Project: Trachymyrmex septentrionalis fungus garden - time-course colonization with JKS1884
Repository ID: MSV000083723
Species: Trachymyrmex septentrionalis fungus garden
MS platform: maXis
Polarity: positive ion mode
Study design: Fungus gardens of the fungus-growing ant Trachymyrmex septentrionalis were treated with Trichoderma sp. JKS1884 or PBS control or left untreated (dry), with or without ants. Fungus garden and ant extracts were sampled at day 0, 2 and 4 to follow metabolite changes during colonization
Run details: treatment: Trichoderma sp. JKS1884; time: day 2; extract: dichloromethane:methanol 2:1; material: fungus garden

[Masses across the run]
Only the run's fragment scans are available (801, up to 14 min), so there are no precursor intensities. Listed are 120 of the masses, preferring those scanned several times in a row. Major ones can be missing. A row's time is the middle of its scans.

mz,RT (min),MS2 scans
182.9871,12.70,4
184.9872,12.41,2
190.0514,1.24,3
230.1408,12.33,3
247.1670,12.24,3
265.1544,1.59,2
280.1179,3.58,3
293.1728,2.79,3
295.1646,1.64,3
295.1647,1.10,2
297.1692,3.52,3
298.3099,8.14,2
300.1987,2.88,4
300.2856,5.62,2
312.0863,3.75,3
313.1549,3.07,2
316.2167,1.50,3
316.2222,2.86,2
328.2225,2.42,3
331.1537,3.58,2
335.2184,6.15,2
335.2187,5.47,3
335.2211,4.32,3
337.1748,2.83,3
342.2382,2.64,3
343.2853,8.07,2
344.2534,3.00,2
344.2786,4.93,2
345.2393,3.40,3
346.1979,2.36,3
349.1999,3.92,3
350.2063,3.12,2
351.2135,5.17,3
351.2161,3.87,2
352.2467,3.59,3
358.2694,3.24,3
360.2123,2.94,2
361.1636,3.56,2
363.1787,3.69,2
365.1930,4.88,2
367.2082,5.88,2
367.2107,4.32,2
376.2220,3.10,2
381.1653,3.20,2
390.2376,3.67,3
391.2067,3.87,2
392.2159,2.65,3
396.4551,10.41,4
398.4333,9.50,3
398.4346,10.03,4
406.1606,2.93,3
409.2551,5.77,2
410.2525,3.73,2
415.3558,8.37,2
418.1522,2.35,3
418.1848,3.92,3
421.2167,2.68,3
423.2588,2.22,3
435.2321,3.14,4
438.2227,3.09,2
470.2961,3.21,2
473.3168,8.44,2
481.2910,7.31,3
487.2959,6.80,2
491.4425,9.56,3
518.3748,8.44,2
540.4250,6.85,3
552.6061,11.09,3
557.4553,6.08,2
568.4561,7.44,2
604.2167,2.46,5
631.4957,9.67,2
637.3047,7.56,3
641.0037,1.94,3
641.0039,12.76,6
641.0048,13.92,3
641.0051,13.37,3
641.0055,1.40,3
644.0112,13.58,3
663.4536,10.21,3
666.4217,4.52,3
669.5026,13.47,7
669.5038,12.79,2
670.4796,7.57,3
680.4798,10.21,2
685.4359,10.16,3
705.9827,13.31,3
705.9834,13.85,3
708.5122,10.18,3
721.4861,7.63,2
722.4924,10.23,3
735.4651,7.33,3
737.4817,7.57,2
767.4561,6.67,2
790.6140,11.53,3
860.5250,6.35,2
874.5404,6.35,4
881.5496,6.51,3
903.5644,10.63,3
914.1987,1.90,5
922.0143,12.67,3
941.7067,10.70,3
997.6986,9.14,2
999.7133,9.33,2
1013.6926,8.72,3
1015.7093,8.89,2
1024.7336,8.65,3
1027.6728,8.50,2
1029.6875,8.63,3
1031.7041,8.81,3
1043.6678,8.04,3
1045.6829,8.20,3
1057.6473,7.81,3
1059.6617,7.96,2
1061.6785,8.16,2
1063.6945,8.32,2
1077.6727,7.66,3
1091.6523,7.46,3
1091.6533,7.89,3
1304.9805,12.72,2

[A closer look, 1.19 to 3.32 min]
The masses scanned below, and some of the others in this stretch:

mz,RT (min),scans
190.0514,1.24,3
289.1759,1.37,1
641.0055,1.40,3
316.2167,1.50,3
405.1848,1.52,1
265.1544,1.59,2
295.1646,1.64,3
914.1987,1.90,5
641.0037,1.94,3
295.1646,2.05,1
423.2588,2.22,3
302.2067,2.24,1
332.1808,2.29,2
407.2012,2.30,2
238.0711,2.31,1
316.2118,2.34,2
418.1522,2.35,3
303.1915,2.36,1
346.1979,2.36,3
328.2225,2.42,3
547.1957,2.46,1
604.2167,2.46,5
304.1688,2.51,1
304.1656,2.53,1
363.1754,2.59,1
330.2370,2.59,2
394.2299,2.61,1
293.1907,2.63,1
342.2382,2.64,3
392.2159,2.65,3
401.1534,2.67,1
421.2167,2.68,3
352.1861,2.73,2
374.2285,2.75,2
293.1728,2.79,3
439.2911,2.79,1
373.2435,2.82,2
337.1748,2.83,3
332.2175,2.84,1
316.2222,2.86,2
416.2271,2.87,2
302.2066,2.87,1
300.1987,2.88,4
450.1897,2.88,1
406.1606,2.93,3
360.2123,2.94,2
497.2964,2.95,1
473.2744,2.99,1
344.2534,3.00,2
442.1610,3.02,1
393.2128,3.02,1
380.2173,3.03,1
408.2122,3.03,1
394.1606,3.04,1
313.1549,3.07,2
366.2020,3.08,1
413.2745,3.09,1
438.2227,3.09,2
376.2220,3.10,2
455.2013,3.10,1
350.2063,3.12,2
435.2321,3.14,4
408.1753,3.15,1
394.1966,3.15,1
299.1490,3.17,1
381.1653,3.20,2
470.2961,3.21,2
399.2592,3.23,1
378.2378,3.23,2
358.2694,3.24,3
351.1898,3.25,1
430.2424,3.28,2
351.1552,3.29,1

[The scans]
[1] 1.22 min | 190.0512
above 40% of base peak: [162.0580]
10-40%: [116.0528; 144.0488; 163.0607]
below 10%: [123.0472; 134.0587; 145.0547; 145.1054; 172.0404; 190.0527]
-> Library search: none. Formula: undetermined. Losses from the precursor: CO to 162.0580, C2H2O3 to 116.0528.

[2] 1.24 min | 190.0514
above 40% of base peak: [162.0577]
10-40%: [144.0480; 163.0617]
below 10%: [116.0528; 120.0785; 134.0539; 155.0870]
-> Ion formula probably C7H12NO3S+. This spectrum alone may not be enough to confirm it.

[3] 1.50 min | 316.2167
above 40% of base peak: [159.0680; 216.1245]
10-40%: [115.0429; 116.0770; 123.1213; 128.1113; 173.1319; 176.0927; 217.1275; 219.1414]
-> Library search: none. Formula: undetermined.

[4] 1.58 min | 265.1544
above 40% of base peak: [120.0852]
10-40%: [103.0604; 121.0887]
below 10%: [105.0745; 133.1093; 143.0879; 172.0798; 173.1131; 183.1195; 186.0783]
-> Ion formula probably C14H21N2O3+. Some main peaks are unassigned, so the spectrum may be mixed.

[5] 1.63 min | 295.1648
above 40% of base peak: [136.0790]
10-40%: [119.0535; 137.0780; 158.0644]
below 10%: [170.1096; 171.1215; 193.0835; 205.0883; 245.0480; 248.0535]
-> C15H23N2O4+; most likely C15H22N2O4 as [M+H]+. No structure assigned. Some main peaks are unassigned, so the spectrum may be mixed.

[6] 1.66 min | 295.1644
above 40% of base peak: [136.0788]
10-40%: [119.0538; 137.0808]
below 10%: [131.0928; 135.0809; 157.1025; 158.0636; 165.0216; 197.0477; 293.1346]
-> Ion formula C15H23N2O4+; adduct and structure open. Some main peaks are unassigned, so the spectrum may be mixed.

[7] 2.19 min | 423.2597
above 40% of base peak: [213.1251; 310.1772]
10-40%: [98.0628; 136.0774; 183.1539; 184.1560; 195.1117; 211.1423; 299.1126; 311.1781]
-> Ion formula probably C21H35N4O5+. Estimated probability 0.84.
Possible structures for C21H34N4O5 [M+H]+ (probability):
- 5% CCC(C)C(N)C(=O)N1CCCC1C(=O)N1CCCC1C(=O)N1CCCC1C(=O)O (in silico)
- 5% CC(C)CC(N)C(=O)N1CCCC1C(=O)N1CCCC1C(=O)N1CCCC1C(=O)O (in silico)
- 90% other
Annotated peaks:
- 310.1772 = C15H24N3O4+ loss of C6H11NO
- 213.1251 = C10H17N2O3+
- 211.1423 = C6H19N4O4+
- 136.0774 = C8H10NO+

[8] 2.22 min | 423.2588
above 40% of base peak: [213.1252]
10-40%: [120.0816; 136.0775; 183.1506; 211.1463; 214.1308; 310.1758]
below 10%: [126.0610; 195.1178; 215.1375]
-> Ion formula probably C21H35N4O5+. Estimated probability 0.84.
Possible structures for C21H34N4O5 [M+H]+ (probability):
- 5% CC(C)CC(N)C(=O)N1CCCC1C(=O)N1CCCC1C(=O)N1CCCC1C(=O)O (in silico)
- 5% CCC(C)C(N)C(=O)N1CCCC1C(=O)N1CCCC1C(=O)N1CCCC1C(=O)O (in silico)
- 3% CCC(C)C(NC(=O)C1CCCN1)C(=O)N1CCCC1C(=O)N1CCCC1C(=O)O (in silico)
- 87% other
Annotated peaks:
- 310.1758 = C15H24N3O4+ loss of C6H11NO
- 213.1252 = C10H17N2O3+
- 211.1463 = C11H19N2O2+
- 195.1178 = C15H15+
- 183.1506 = C10H19N2O+
- 120.0816 = C8H10N+

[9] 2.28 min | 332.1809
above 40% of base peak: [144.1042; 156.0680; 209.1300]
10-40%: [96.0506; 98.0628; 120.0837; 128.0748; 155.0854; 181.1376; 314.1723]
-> C14H26N3O6+; most likely C14H25N3O6 as [M+H]+. No structure assigned.

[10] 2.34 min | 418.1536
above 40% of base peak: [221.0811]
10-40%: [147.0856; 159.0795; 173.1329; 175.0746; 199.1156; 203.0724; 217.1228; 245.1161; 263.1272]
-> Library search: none. Formula: undetermined. Low-mass fragments fit 173.1329 C13H17+.

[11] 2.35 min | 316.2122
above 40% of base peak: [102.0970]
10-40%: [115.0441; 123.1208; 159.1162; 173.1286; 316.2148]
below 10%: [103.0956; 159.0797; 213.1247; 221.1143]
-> Ion formula probably C16H30NO5+. This scan alone may not settle the call. Some main peaks are unassigned, so the spectrum may be mixed.

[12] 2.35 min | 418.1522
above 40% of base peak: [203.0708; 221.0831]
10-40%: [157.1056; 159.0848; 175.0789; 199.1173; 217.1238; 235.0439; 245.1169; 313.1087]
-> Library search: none. Formula: undetermined.

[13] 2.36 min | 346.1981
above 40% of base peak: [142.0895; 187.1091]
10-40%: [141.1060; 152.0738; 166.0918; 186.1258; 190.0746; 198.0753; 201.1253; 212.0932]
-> Ion formula probably C15H28N3O6+. This scan alone may not settle the call. Estimated probability 0.79.
Possible structures for C15H27N3O6 [M+H]+ (probability):
- 10% Leu-Asp-Val, CC(C)CC(N)C(=O)NC(CC(=O)O)C(=O)NC(C(=O)O)C(C)C
- 5% Val-Asp-Ile, CCC(C)C(NC(=O)C(CC(=O)O)NC(=O)C(N)C(C)C)C(=O)O
- 4% Ile-Asp-Val, CCC(C)C(N)C(=O)NC(CC(=O)O)C(=O)NC(C(=O)O)C(C)C
- 3% Val-Asp-Leu, CC(C)CC(NC(=O)C(CC(=O)O)NC(=O)C(N)C(C)C)C(=O)O
- 3% Asp-Val-Leu, CC(C)CC(NC(=O)C(NC(=O)C(N)CC(=O)O)C(C)C)C(=O)O
- 75% other
Annotated peaks:
- 212.0932 = C10H14NO4+ loss of C5H14N2O2
- 201.1253 = C9H17N2O3+ loss of C6H11NO3
- 190.0746 = C10H10N2O2+•
- 187.1091 = C8H15N2O3+ loss of C7H13NO3

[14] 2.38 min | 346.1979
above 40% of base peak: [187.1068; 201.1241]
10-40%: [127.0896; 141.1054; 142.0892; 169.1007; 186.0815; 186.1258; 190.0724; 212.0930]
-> Ion formula probably C15H28N3O6+. This scan alone may not settle the call.

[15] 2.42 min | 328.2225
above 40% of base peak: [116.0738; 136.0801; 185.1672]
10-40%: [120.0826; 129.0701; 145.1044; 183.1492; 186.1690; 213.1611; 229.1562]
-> C16H30N3O4+; most likely C16H29N3O4 as [M+H]+. No structure assigned. Some main peaks are unassigned, so the spectrum may be mixed.

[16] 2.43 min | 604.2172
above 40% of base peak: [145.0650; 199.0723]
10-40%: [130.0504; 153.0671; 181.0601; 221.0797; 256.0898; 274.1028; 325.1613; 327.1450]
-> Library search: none. Formula: undetermined. Low-mass fragments fit 130.0504 C5H8NO3+.

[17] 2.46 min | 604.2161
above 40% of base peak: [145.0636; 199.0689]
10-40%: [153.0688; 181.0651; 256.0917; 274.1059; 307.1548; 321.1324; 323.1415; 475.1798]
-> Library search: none. Formula: undetermined. Losses from the precursor: C5H7NO3 to 475.1798.

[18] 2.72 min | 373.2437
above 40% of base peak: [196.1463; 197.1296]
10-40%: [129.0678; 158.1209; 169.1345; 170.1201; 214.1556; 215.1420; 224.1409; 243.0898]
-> Ion formula probably C17H33N4O5+. Estimated probability 0.83.
Possible structures for C17H32N4O5 [M+H]+ (probability):
- 7% Gln-Ile-Leu, CCC(C)C(NC(=O)C(N)CCC(N)=O)C(=O)NC(CC(C)C)C(=O)O
- 4% Gln-Ile-Ile, CCC(C)C(NC(=O)C(NC(=O)C(N)CCC(N)=O)C(C)CC)C(=O)O
- 89% other
Annotated peaks:
- 224.1409 = C11H18N3O2+ loss of C6H15NO3
- 214.1556 = C10H20N3O2+ loss of C7H13NO3
- 197.1296 = C10H17N2O2+ loss of C7H16N2O3
- 196.1463 = C10H18N3O+ loss of C7H15NO4
- 169.1345 = C9H17N2O+

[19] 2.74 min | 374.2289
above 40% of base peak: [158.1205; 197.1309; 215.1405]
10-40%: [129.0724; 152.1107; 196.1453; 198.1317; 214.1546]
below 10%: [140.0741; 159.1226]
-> Ion formula probably C17H32N3O6+. This scan alone may not settle the call. Some main peaks are unassigned, so the spectrum may be mixed.

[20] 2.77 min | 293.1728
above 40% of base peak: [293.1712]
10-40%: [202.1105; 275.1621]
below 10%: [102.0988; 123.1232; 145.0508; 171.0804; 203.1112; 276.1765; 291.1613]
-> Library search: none. Formula: undetermined. Losses from the precursor: C3H9NO2 to 202.1105.

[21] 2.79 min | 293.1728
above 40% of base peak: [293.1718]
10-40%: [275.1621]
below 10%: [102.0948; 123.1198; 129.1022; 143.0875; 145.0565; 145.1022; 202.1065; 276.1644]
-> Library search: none. Formula: undetermined.

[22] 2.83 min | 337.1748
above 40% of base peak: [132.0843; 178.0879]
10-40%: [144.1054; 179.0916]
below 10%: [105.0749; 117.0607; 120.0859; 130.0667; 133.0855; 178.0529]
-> C17H25N2O5+; most likely C17H24N2O5 as [M+H]+. No structure assigned. Estimated probability 0.91. Class: Carboxylic acids and derivatives. This scan alone may not settle the call.
Possible structures for C17H24N2O5 [M+H]+ (probability):
- 31% CC(C)CC(NC(=O)C(Cc1ccccc1)NCC(=O)O)C(=O)O
- 69% other
Annotated peaks:
- 178.0879 = C10H12NO2+ loss of C7H13NO3

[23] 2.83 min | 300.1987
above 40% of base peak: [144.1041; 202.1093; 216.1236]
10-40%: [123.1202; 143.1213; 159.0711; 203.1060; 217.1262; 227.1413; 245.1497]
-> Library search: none. Formula: undetermined.

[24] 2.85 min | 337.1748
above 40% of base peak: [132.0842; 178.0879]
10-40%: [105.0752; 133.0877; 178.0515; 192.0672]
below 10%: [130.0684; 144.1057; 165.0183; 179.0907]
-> C17H25N2O5+; most likely C17H24N2O5 as [M+H]+. No structure assigned. Estimated probability 0.91. Class: Carboxylic acids and derivatives. This scan alone may not settle the call.
Possible structures for C17H24N2O5 [M+H]+ (probability):
- 31% CC(C)CC(NC(=O)C(Cc1ccccc1)NCC(=O)O)C(=O)O
- 69% other
Annotated peaks:
- 192.0672 = C10H10NO3+ loss of C7H15NO2
- 178.0879 = C10H12NO2+ loss of C7H13NO3
- 178.0515 = C9H8NO3+ loss of C8H17NO2
- 165.0183 = C8H5O4+ loss of C9H20N2O

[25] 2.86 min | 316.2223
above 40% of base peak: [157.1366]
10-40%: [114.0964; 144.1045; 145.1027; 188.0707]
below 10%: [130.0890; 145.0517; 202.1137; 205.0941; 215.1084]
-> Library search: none. Formula: undetermined.

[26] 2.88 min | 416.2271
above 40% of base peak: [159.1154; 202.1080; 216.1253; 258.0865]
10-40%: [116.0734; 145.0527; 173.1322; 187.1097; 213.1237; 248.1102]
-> Ion formula C20H34NO8+; adduct and structure open. This scan alone may not settle the call. Some main peaks are unassigned, so the spectrum may be mixed.

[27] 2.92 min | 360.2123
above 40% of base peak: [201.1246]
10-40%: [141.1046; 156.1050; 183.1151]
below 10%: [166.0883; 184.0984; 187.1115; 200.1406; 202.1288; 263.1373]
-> C16H30N3O6+; most likely C16H29N3O6 as [M+H]+. No structure assigned. Estimated probability 0.73.
Annotated peaks:
- 201.1246 = C9H17N2O3+ loss of C7H13NO3
- 200.1406 = C9H18N3O2+ loss of C7H12O4
- 184.0984 = C9H14NO3+ loss of C7H16N2O3

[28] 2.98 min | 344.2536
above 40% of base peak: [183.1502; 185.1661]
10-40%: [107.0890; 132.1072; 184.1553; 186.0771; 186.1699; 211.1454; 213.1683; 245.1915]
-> C17H34N3O4+; most likely C17H33N3O4 as [M+H]+. No structure assigned. Estimated probability 0.85.
Possible structures for C17H33N3O4 [M+H]+ (probability):
- 29% Val-Ile-Ile, CCC(C)C(NC(=O)C(NC(=O)C(N)C(C)C)C(C)CC)C(=O)O
- 13% Val-Leu-Ile, CCC(C)C(NC(=O)C(CC(C)C)NC(=O)C(N)C(C)C)C(=O)O
- 5% Val-Ile-Leu, CCC(C)C(NC(=O)C(N)C(C)C)C(=O)NC(CC(C)C)C(=O)O
- 53% other
Annotated peaks:
- 245.1915 = C15H23N3+•
- 211.1454 = C11H19N2O2+ loss of C6H15NO2
- 186.0771 = C8H12NO4+ loss of C9H22N2
- 185.1661 = C10H21N2O+ loss of C7H13NO3
- 183.1502 = C10H19N2O+ loss of C7H15NO3

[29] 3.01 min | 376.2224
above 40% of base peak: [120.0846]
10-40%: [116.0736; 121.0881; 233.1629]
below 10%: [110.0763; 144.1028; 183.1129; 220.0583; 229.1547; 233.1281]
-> C20H30N3O4+; most likely C20H29N3O4 as [M+H]+. No structure assigned. Some main peaks are unassigned, so the spectrum may be mixed.

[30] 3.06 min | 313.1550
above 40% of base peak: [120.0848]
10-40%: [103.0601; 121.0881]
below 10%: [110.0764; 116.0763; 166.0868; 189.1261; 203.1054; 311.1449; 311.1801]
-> Tentatively Phe-Phe, NC(Cc1ccccc1)C(=O)NC(Cc1ccccc1)C(=O)O or a related isomer (C18H20N2O3, [M+H]+). Some main peaks are unassigned, so the spectrum may be mixed.

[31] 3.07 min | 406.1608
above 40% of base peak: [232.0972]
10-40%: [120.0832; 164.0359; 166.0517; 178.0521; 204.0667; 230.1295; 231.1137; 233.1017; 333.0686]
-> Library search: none. Formula: undetermined. Losses from the precursor: C6H8O6 to 230.1295.

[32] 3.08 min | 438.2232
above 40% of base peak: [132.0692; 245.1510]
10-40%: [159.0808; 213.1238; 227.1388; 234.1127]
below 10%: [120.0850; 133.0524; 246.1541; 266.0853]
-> C21H32N3O7+; most likely C21H31N3O7 as [M+H]+. No structure assigned. Estimated probability 0.90.
Annotated peaks:
- 245.1510 = C11H21N2O4+ loss of C10H11NO3
- 234.1127 = C13H16NO3+
- 227.1388 = C11H19N2O3+
- 213.1238 = C10H17N2O3+
- 159.0808 = C11H11O+
- 132.0692 = C8H8N2+•

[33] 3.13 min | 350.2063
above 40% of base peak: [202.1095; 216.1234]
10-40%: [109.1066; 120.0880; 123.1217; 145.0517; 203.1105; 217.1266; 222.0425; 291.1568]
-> Ion formula probably C18H28N3O4+. This scan alone may not settle the call.

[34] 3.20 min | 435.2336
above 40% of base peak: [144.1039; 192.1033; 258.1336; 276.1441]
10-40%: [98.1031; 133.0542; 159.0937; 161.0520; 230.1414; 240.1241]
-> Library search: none. Formula: undetermined.

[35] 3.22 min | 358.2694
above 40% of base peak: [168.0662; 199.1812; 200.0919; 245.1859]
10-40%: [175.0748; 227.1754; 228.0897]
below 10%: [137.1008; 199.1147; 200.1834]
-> Ion formula probably C18H36N3O4+. Estimated probability 0.60.
Possible structures for C18H35N3O4 [M+H]+ (probability):
- 19% Leu-leu-leu, CC(C)CC(N)C(=O)NC(CC(C)C)C(=O)NC(CC(C)C)C(=O)O
- 7% Ile-Ile-Ile, CCC(C)C(N)C(=O)NC(C(=O)NC(C(=O)O)C(C)CC)C(C)CC
- 5% Leu-Ile-Ile, CCC(C)C(NC(=O)C(NC(=O)C(N)CC(C)C)C(C)CC)C(=O)O
- 4% Ile-Leu-Leu, CCC(C)C(N)C(=O)NC(CC(C)C)C(=O)NC(CC(C)C)C(=O)O
- 4% Ile-Leu-Ile, CCC(C)C(N)C(=O)NC(CC(C)C)C(=O)NC(C(=O)O)C(C)CC
- 61% other
Annotated peaks:
- 245.1859 = C12H25N2O3+ loss of C6H11NO
- 227.1754 = C12H23N2O2+ loss of C6H13NO2
- 200.0919 = C9H14NO4+ loss of C9H22N2
- 199.1812 = C11H23N2O+ loss of C7H13NO3
- 168.0662 = C8H10NO3+

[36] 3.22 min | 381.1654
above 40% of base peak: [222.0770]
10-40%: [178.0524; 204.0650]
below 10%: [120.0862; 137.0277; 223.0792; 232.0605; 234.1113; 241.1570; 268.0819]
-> C18H25N2O7+; most likely C18H24N2O7 as [M+H]+. No structure assigned. Estimated probability 0.76. Class: Carboxylic acids and derivatives.
Annotated peaks:
- 268.0819 = C12H14NO6+ loss of C6H11NO
- 241.1570 = C12H21N2O3+ loss of C6H4O4
- 232.0605 = C12H10NO4+ loss of C6H15NO3
- 222.0770 = C11H12NO4+ loss of C7H13NO3

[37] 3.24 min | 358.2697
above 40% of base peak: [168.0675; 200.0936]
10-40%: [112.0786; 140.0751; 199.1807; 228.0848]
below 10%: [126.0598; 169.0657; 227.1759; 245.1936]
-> Ion formula probably C18H36N3O4+. This scan alone may not settle the call. Estimated probability 0.90.
Possible structures for C18H35N3O4 [M+H]+ (probability):
- 24% Leu-leu-leu, CC(C)CC(N)C(=O)NC(CC(C)C)C(=O)NC(CC(C)C)C(=O)O
- 10% Ile-Ile-Ile, CCC(C)C(N)C(=O)NC(C(=O)NC(C(=O)O)C(C)CC)C(C)CC
- 4% Leu-Leu-Ile, CCC(C)C(NC(=O)C(CC(C)C)NC(=O)C(N)CC(C)C)C(=O)O
- 3% Leu-Ile-Ile, CCC(C)C(NC(=O)C(NC(=O)C(N)CC(C)C)C(C)CC)C(=O)O
- 59% other
Annotated peaks:
- 227.1759 = C12H23N2O2+ loss of C6H13NO2
- 200.0936 = C9H14NO4+ loss of C9H22N2
- 199.1807 = C11H23N2O+ loss of C7H13NO3
- 169.0657 = C12H9O+
- 168.0675 = C8H10NO3+

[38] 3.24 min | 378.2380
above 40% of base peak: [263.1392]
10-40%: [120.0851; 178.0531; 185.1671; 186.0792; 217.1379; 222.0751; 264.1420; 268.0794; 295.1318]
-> Ion formula probably C20H32N3O4+. Estimated probability 0.60.
Annotated peaks:
- 263.1392 = C14H19N2O3+ loss of C6H13NO
- 186.0792 = C11H10N2O+•

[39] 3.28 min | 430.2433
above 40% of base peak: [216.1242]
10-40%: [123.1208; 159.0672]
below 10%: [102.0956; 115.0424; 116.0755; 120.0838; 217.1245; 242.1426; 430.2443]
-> Tentatively COC(=O)CCC(=O)OCCN1C(C)(C)CC(OC(=O)CCC(=O)OC)CC1(C)C (C21H35NO8, [M+H]+). This scan alone may not settle the call. Estimated probability 0.55.
Possible structures for C21H35NO8 [M+H]+ (probability):
- 55% COC(=O)CCC(=O)OCCN1C(C)(C)CC(OC(=O)CCC(=O)OC)CC1(C)C
- 45% other
Annotated peaks:
- 430.2443 = C21H36NO8+ precursor
- 217.1245 = C14H17O2+
- 216.1242 = C10H18NO4+

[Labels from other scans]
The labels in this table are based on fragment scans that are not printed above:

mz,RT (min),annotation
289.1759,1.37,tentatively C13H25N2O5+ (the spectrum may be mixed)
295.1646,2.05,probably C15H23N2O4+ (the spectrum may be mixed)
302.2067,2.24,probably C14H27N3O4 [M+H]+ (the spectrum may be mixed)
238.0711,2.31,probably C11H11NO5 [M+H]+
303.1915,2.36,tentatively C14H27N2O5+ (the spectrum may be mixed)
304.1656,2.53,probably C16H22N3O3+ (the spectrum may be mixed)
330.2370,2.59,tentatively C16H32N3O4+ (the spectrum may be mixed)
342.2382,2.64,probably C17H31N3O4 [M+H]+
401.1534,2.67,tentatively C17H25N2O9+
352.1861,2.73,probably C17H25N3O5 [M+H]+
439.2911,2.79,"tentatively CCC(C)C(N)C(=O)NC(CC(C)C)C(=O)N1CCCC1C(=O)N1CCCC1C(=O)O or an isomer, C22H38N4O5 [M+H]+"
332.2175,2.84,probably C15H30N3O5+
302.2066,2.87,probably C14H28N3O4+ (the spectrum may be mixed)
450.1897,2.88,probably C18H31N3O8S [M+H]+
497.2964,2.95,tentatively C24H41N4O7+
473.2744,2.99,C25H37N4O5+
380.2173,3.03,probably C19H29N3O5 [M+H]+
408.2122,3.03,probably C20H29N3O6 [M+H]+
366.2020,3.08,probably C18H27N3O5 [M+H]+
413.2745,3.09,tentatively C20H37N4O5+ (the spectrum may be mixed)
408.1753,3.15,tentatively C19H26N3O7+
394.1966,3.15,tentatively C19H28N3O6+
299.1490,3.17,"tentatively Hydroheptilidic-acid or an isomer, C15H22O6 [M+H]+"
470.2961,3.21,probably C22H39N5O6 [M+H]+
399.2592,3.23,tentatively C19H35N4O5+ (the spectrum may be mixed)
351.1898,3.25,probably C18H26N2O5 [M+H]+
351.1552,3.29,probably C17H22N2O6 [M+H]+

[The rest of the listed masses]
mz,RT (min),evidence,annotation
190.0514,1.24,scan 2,tentatively C7H12NO3S+
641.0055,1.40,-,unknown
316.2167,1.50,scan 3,unknown
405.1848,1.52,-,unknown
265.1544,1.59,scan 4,tentatively C14H21N2O3+ (the spectrum may be mixed)
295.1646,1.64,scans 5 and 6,probably C15H22N2O4 [M+H]+ (the spectrum may be mixed)
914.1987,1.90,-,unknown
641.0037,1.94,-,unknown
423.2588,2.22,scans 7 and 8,tentatively C21H35N4O5+
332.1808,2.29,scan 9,probably C14H25N3O6 [M+H]+
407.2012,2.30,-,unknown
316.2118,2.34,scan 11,tentatively C16H30NO5+ (the spectrum may be mixed)
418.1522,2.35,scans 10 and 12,unknown
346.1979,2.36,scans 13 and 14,tentatively C15H28N3O6+
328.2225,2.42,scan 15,probably C16H29N3O4 [M+H]+ (the spectrum may be mixed)
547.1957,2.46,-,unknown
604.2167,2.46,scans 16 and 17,unknown
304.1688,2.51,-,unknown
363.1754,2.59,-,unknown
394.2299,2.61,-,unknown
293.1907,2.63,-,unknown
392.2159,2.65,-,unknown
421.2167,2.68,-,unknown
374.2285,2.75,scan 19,tentatively C17H32N3O6+ (the spectrum may be mixed)
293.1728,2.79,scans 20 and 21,unknown
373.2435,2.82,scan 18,tentatively C17H33N4O5+
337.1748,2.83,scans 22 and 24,probably C17H24N2O5 [M+H]+
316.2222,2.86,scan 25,unknown
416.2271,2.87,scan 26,probably C20H34NO8+ (the spectrum may be mixed)
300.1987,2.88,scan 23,unknown
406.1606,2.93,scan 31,unknown
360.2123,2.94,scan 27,probably C16H29N3O6 [M+H]+
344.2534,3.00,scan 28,probably C17H33N3O4 [M+H]+
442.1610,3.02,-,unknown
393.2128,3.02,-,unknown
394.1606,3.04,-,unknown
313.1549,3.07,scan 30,"tentatively Phe-Phe or an isomer, C18H20N2O3 [M+H]+ (the spectrum may be mixed)"
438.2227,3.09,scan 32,probably C21H31N3O7 [M+H]+
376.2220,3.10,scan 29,probably C20H29N3O4 [M+H]+ (the spectrum may be mixed)
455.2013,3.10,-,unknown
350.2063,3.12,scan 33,tentatively C18H28N3O4+
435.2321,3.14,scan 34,unknown
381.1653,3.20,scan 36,probably C18H24N2O7 [M+H]+
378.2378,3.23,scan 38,tentatively C20H32N3O4+
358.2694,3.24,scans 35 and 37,tentatively C18H36N3O4+
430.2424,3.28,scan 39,"tentatively COC(=O)CCC(=O)OCCN1C(C)(C)CC(OC(=O)CCC(=O)OC)CC1(C)C, C21H35NO8 [M+H]+, usually a lab contaminant"